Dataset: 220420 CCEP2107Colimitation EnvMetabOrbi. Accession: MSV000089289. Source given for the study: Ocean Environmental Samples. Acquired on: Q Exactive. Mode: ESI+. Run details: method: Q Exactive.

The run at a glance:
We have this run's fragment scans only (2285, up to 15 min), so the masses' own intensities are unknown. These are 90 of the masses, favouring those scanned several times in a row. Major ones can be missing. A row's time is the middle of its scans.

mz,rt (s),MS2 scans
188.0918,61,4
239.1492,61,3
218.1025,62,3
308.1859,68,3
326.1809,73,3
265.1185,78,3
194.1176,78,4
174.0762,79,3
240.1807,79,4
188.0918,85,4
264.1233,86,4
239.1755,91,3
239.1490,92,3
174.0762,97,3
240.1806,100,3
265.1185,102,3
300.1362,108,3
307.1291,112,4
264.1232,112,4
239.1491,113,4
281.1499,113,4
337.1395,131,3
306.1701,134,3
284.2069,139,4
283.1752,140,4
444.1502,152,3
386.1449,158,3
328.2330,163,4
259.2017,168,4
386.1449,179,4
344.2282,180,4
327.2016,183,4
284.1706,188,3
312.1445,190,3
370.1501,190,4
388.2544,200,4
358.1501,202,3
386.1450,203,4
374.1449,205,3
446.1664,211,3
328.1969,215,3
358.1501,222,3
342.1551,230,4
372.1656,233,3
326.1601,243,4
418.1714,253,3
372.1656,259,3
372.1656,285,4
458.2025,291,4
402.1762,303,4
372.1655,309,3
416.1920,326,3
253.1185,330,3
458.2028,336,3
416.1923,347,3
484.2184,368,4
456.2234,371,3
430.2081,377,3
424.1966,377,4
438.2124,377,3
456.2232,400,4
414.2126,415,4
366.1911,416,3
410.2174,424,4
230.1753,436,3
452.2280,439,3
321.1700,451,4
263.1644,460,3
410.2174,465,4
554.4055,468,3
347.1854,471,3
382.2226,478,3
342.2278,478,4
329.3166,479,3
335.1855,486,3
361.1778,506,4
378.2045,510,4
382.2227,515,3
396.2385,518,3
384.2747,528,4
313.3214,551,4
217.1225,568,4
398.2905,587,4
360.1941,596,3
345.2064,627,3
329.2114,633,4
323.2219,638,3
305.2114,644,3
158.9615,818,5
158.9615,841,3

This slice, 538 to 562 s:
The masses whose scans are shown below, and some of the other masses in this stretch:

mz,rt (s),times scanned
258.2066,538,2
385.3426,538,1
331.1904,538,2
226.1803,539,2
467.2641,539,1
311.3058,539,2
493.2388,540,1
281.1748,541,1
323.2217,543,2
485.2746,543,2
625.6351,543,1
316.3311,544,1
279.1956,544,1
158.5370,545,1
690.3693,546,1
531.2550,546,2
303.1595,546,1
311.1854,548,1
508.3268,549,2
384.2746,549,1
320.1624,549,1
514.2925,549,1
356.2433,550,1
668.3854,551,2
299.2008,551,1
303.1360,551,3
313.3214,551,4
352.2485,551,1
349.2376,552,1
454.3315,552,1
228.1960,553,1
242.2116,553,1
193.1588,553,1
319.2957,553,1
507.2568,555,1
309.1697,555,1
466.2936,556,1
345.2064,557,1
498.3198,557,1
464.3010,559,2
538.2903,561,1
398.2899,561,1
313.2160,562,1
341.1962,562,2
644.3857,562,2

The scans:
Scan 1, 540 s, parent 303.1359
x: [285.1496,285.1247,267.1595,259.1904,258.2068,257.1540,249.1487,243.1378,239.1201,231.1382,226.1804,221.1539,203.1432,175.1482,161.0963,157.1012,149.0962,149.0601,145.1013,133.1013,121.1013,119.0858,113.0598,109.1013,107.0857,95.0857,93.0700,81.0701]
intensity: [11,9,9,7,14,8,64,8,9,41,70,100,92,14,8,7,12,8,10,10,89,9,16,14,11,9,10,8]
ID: Small ions: 157.1012 C12H13+, 149.0962 C10H13O+, 145.1013 C11H13+, 121.1013 C9H13+, 119.0858 C9H11+, 113.0598 C6H9O2+, 109.1013 C8H13+, 107.0857 C8H11+, 95.0857 C7H11+, 93.0700 C7H9+, 81.0701 C6H9+. Ranked ion formulas (unconfirmed): C14H24O5P+ 0.19.

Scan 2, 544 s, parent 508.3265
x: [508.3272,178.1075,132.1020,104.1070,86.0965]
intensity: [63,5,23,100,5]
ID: [M+H]+ of C28H45NO7; probably CCC=CCC=CCC=CCC=CCC=CCC(=O)OCC(O)COC(OCC[N+](C)(C)C)C(=O)[O-] or a near isomer.
Peak formulas, by exact mass:
  86.0965: C5H12N+
  104.1070: C5H14NO+
  132.1020: C6H14NO2+
  178.1075: C7H16NO4+
  508.3272: precursor

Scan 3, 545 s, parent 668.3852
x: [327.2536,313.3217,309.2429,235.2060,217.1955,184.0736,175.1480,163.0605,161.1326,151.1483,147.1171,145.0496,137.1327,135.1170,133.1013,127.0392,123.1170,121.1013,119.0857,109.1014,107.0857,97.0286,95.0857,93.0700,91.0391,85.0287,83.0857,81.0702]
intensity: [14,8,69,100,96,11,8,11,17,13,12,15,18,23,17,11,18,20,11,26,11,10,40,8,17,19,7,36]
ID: Best ion formula, uncertain: C31H58NO14+.
Peak formulas, by exact mass:
  81.0702: C6H9+
  83.0857: C6H11+
  85.0287: C4H5O2+
  91.0391: C3H7O3+
  93.0700: C7H9+
  95.0857: C7H11+
  97.0286: C5H5O2+
  107.0857: C8H11+
  109.1014: C8H13+
  119.0857: C9H11+
  121.1013: C9H13+
  123.1170: C9H15+
  127.0392: C6H7O3+
  135.1170: C10H15+
  137.1327: C10H17+
  145.0496: C6H9O4+
  147.1171: C11H15+
  151.1483: C11H19+
  161.1326: C12H17+
  163.0605: C6H11O5+
  175.1480: C13H19+
  217.1955: C16H25+
  235.2060: C16H27O+
  309.2429: C19H33O3+
  327.2536: C19H35O4+

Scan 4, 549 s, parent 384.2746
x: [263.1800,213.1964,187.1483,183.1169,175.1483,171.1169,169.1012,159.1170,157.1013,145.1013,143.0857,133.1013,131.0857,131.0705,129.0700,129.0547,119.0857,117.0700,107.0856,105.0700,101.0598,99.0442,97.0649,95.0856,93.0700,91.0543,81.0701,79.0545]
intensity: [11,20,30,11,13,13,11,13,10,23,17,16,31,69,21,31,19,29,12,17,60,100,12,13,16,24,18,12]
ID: Probably FA 20:4;O3 methyl ester, C21H34O5, as [M+NH4]+.
Peak formulas, by exact mass:
  79.0545: C6H7+
  81.0701: C6H9+
  91.0543: C7H7+
  93.0700: C7H9+
  95.0856: C7H11+
  97.0649: C6H9O+
  99.0442: C5H7O2+
  101.0598: C5H9O2+
  105.0700: C8H9+
  107.0856: C8H11+
  117.0700: C9H9+
  119.0857: C9H11+
  129.0547: C6H9O3+
  129.0700: C10H9+
  131.0705: C6H11O3+
  131.0857: C10H11+
  143.0857: C11H11+
  145.1013: C11H13+
  157.1013: C12H13+
  159.1170: C12H15+
  169.1012: C13H13+
  171.1169: C13H15+
  175.1483: C13H19+
  183.1169: C14H15+
  187.1483: C14H19+

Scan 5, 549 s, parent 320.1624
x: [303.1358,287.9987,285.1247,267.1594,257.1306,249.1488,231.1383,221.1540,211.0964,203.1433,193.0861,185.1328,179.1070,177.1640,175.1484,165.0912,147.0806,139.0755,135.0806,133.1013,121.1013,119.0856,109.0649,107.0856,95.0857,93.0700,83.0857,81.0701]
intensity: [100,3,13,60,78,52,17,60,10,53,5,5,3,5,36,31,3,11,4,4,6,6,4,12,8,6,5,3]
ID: Ion formula C15H27ClNO4+; adduct and structure open.
Peak formulas, by exact mass:
  83.0857: C6H11+
  93.0700: C7H9+
  95.0857: C7H11+
  107.0856: C8H11+
  119.0856: C9H11+
  121.1013: C9H13+
  135.0806: C9H11O+
  139.0755: C8H11O2+
  165.0912: C10H13O2+
  175.1484: C13H19+
  177.1640: C13H21+
  185.1328: C14H17+
  203.1433: C14H19O+
  221.1540: C14H21O2+
  257.1306: C14H22ClO2+ loss of CH5NO2
  285.1247: C15H22ClO3+ loss of H2O + NH3
  303.1358: C15H24ClO4+ loss of NH3

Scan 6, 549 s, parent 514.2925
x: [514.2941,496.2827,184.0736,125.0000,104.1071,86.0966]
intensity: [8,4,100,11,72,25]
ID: LPC 18:5, C26H44NO7P, [M+H]+; lysophosphatidylcholine by its class-specific fragments.
Peak formulas, by exact mass:
  86.0966: C5H12N+
  104.1071: C5H14NO+
  125.0000: C2H6O4P+
  184.0736: C5H15NO4P+
  496.2827: C26H43NO6P+ loss of H2O
  514.2941: precursor

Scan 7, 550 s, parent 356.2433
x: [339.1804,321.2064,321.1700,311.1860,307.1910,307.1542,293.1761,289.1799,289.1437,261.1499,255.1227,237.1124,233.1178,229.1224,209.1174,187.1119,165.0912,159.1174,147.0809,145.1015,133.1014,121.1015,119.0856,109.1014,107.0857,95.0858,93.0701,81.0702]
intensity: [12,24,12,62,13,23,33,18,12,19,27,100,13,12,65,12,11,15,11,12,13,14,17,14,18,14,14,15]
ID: Best ion formula, uncertain: C19H34NO5+.
Peak formulas, by exact mass:
  81.0702: C6H9+
  93.0701: C7H9+
  95.0858: C7H11+
  107.0857: C8H11+
  109.1014: C8H13+
  119.0856: C9H11+
  121.1015: C9H13+
  145.1015: C11H13+
  147.0809: C10H11O+
  159.1174: C12H15+
  165.0912: C10H13O2+
  187.1119: C13H15O+
  209.1174: C12H17O3+
  255.1227: C13H19O5+
  289.1799: C18H25O3+
  307.1910: C18H27O4+
  311.1860: C17H27O5+ loss of C2H7N
  321.2064: C19H29O4+ loss of H2O + NH3

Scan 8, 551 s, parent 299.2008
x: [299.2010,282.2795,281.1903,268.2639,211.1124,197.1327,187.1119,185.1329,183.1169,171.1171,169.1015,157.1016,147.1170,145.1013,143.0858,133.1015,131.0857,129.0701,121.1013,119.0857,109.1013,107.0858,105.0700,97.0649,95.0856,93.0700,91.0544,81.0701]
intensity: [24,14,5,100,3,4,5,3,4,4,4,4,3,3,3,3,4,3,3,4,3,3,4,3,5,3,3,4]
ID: Ion formula C20H27O2+; adduct and structure open. Much of the strong signal is not assigned to this ion.

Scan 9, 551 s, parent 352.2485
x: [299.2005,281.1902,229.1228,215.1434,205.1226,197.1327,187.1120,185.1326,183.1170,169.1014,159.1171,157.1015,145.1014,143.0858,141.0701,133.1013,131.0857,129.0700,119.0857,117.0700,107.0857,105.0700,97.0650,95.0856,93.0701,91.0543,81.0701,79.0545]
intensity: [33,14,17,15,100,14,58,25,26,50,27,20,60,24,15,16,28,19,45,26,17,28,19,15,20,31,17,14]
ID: Likely formula C20H30O4 ([M+NH4]+, ion C20H34NO4+).
Peak formulas, by exact mass:
  79.0545: C6H7+
  81.0701: C6H9+
  91.0543: C7H7+
  93.0701: C7H9+
  95.0856: C7H11+
  97.0650: C6H9O+
  105.0700: C8H9+
  107.0857: C8H11+
  117.0700: C9H9+
  119.0857: C9H11+
  129.0700: C10H9+
  131.0857: C10H11+
  141.0701: C11H9+
  143.0858: C11H11+
  145.1014: C11H13+
  157.1015: C12H13+
  159.1171: C12H15+
  169.1014: C13H13+
  183.1170: C14H15+
  185.1326: C14H17+
  187.1120: C13H15O+
  205.1226: C13H17O2+
  281.1902: C20H25O+
  299.2005: C20H27O2+ loss of 2 H2O + NH3

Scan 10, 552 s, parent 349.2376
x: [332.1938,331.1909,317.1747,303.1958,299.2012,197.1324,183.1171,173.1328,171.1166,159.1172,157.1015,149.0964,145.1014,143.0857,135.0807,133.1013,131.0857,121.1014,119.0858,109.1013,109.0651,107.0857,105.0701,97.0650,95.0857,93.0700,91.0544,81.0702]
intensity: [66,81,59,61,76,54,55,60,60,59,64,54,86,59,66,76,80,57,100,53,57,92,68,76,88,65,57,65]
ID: Ion formula C21H33O4+; adduct and structure open.
Peak formulas, by exact mass:
  81.0702: C6H9+
  91.0544: C7H7+
  93.0700: C7H9+
  95.0857: C7H11+
  97.0650: C6H9O+
  105.0701: C8H9+
  107.0857: C8H11+
  109.0651: C7H9O+
  109.1013: C8H13+
  119.0858: C9H11+
  121.1014: C9H13+
  131.0857: C10H11+
  135.0807: C9H11O+
  143.0857: C11H11+
  145.1014: C11H13+
  149.0964: C10H13O+
  157.1015: C12H13+
  159.1172: C12H15+
  171.1166: C13H15+
  173.1328: C13H17+
  183.1171: C14H15+
  299.2012: C20H27O2+
  303.1958: C19H27O3+ loss of C2H6O

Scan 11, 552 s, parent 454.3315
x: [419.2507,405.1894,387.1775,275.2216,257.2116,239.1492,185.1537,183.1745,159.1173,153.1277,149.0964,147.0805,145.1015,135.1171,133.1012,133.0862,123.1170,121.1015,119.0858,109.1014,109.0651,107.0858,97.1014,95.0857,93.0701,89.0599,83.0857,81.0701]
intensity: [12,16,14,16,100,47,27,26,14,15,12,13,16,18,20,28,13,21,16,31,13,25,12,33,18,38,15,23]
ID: Likely formula C29H40O3 ([M+NH4]+, ion C29H44NO3+).
Peak formulas, by exact mass:
  81.0701: C6H9+
  83.0857: C6H11+
  93.0701: C7H9+
  95.0857: C7H11+
  97.1014: C7H13+
  107.0858: C8H11+
  109.0651: C7H9O+
  109.1014: C8H13+
  119.0858: C9H11+
  121.1015: C9H13+
  123.1170: C9H15+
  135.1171: C10H15+
  145.1015: C11H13+
  147.0805: C10H11O+
  149.0964: C10H13O+
  153.1277: C10H17O+
  159.1173: C12H15+
  183.1745: C12H23O+
  185.1537: C11H21O2+
  257.2116: C15H29O3+

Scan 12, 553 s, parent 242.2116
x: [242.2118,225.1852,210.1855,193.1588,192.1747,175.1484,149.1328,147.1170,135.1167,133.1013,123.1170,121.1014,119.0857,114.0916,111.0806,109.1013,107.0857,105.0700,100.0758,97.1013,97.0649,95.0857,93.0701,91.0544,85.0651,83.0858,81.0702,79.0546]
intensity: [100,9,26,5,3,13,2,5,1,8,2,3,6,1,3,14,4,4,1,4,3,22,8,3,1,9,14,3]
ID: Ion formula C14H28NO2+; adduct and structure open.
Peak formulas, by exact mass:
  79.0546: C6H7+
  81.0702: C6H9+
  83.0858: C6H11+
  85.0651: C5H9O+
  91.0544: C7H7+
  93.0701: C7H9+
  95.0857: C7H11+
  97.0649: C6H9O+
  97.1013: C7H13+
  100.0758: C5H10NO+
  105.0700: C8H9+
  107.0857: C8H11+
  109.1013: C8H13+
  111.0806: C7H11O+
  114.0916: C6H12NO+
  119.0857: C9H11+
  121.1014: C9H13+
  123.1170: C9H15+
  147.1170: C11H15+
  149.1328: C11H17+
  175.1484: C13H19+
  192.1747: C13H22N+
  193.1588: C13H21O+
  210.1855: C13H24NO+ loss of CH4O
  225.1852: C14H25O2+ loss of NH3
  242.2118: precursor

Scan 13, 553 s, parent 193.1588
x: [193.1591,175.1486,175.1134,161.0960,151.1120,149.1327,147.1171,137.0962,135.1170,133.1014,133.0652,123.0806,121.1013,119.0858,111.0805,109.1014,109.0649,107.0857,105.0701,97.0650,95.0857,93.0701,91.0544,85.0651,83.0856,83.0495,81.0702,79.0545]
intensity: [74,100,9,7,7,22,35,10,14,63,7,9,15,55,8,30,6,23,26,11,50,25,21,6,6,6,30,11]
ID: Ion formula C13H21O+; adduct and structure open. May be an in-source fragment.
Peak formulas, by exact mass:
  79.0545: C6H7+
  81.0702: C6H9+
  83.0495: C5H7O+
  83.0856: C6H11+
  85.0651: C5H9O+
  91.0544: C7H7+
  93.0701: C7H9+
  95.0857: C7H11+ loss of C6H10O
  97.0650: C6H9O+ loss of C7H12
  105.0701: C8H9+ loss of C5H12O
  107.0857: C8H11+ loss of C5H10O
  109.0649: C7H9O+ loss of C6H12
  109.1014: C8H13+ loss of C5H8O
  111.0805: C7H11O+ loss of C6H10
  119.0858: C9H11+ loss of C4H10O
  121.1013: C9H13+ loss of C4H8O
  123.0806: C8H11O+ loss of C5H10
  135.1170: C10H15+ loss of C3H6O
  137.0962: C9H13O+ loss of C4H8
  147.1171: C11H15+ loss of C2H6O
  149.1327: C11H17+ loss of C2H4O
  151.1120: C10H15O+ loss of C3H6
  175.1486: C13H19+ loss of H2O
  193.1591: precursor

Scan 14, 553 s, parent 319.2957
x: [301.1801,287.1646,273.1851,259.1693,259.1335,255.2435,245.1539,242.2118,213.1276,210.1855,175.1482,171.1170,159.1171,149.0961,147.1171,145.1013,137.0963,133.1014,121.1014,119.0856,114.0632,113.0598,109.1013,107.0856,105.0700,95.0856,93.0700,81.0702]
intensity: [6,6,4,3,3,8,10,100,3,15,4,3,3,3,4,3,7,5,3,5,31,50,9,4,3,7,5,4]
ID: Small ions: 113.0598 C6H9O2+, 109.1013 C8H13+, 95.0856 C7H11+.

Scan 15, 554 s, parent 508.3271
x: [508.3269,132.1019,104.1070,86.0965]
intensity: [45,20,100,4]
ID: [M+H]+ of C28H45NO7; probably CCC=CCC=CCC=CCC=CCC=CCC(=O)OCC(O)COC(OCC[N+](C)(C)C)C(=O)[O-] or a near isomer.
Peak formulas, by exact mass:
  86.0965: C5H12N+
  104.1070: C5H14NO+
  132.1019: C6H14NO2+
  508.3269: precursor

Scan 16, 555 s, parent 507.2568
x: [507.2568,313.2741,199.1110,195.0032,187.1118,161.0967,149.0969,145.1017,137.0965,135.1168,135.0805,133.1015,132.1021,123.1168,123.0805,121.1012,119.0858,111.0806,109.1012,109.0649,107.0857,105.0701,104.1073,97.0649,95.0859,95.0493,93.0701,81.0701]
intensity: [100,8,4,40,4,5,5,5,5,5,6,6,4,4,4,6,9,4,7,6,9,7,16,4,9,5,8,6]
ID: Ion formula C25H40NaO9+; adduct and structure open. This ion alone may not settle the call.
Peak formulas, by exact mass:
  81.0701: C6H9+
  93.0701: C7H9+
  95.0493: C6H7O+
  95.0859: C7H11+
  97.0649: C6H9O+
  105.0701: C8H9+
  107.0857: C8H11+
  109.0649: C7H9O+
  109.1012: C8H13+
  111.0806: C7H11O+
  119.0858: C9H11+
  121.1012: C9H13+
  123.0805: C8H11O+
  123.1168: C9H15+
  135.0805: C9H11O+
  135.1168: C10H15+
  137.0965: C9H13O+
  145.1017: C11H13+
  149.0969: C10H13O+
  161.0967: C11H13O+
  187.1118: C13H15O+
  199.1110: C14H15O+
  313.2741: C19H37O3+
  507.2568: precursor

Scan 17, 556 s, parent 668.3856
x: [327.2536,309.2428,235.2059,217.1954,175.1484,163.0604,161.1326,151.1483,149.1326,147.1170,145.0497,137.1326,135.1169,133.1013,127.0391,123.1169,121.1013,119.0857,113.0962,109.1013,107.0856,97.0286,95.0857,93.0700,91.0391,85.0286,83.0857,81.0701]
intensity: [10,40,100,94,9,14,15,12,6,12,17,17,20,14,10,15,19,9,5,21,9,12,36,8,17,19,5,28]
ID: Best ion formula, uncertain: C31H58NO14+.
Peak formulas, by exact mass:
  81.0701: C6H9+
  83.0857: C6H11+
  85.0286: C4H5O2+
  91.0391: C3H7O3+
  93.0700: C7H9+
  95.0857: C7H11+
  97.0286: C5H5O2+
  107.0856: C8H11+
  109.1013: C8H13+
  113.0962: C7H13O+
  119.0857: C9H11+
  121.1013: C9H13+
  123.1169: C9H15+
  127.0391: C6H7O3+
  135.1169: C10H15+
  137.1326: C10H17+
  145.0497: C6H9O4+
  147.1170: C11H15+
  149.1326: C11H17+
  151.1483: C11H19+
  161.1326: C12H17+
  163.0604: C6H11O5+
  175.1484: C13H19+
  217.1954: C16H25+
  235.2059: C16H27O+
  309.2428: C19H33O3+
  327.2536: C19H35O4+

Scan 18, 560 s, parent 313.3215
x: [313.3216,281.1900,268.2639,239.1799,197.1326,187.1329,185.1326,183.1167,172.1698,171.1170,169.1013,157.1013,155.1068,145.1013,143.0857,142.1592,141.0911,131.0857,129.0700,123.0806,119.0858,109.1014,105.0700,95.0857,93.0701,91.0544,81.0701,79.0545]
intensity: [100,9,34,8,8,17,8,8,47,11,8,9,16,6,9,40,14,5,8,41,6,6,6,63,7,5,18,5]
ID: Likely formula C19H40N2O ([M+H]+, ion C19H41N2O+).
Peak formulas, by exact mass:
  79.0545: C6H7+
  81.0701: C6H9+
  91.0544: C7H7+
  93.0701: C7H9+
  95.0857: C7H11+
  105.0700: C8H9+
  109.1014: C8H13+
  119.0858: C9H11+
  123.0806: C8H11O+
  142.1592: C9H20N+
  172.1698: C10H22NO+
  268.2639: C17H34NO+ loss of C2H7N
  313.3216: precursor

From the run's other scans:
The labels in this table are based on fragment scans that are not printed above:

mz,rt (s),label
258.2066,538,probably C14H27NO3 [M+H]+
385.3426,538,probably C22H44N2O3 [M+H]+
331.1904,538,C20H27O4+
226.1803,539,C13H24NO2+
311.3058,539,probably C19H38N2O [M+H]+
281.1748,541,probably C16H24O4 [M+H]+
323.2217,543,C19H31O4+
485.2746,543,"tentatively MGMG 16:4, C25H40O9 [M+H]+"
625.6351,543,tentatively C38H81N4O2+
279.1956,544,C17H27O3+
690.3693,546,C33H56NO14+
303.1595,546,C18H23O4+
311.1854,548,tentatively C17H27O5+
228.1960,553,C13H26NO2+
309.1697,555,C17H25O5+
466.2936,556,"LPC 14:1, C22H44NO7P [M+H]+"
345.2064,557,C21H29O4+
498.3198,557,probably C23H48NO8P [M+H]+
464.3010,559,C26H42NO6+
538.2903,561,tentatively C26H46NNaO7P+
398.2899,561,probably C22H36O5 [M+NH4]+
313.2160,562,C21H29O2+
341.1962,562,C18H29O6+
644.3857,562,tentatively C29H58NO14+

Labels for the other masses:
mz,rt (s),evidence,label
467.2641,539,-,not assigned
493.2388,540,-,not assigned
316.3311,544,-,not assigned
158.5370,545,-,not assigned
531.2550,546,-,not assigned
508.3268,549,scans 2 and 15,"likely CCC=CCC=CCC=CCC=CCC=CCC(=O)OCC(O)COC(OCC[N+](C)(C)C)C(=O)[O-] or an isomer, C28H45NO7 [M+H]+"
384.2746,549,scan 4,"likely FA 20:4;O3 methyl ester, C21H34O5 [M+NH4]+"
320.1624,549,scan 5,C15H27ClNO4+
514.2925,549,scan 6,"LPC 18:5, C26H44NO7P [M+H]+"
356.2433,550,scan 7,tentatively C19H34NO5+
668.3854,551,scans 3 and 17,tentatively C31H58NO14+
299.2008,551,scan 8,probably C20H27O2+ (the spectrum may be mixed)
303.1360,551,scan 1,not assigned
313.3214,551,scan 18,probably C19H40N2O [M+H]+
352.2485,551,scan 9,probably C20H30O4 [M+NH4]+
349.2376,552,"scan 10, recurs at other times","C21H33O4+ (perhaps background, or a peak's tail)"
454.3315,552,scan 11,probably C29H40O3 [M+NH4]+
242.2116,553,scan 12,C14H28NO2+
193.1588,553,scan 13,C13H21O+
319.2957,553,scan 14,not assigned
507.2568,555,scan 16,probably C25H40NaO9+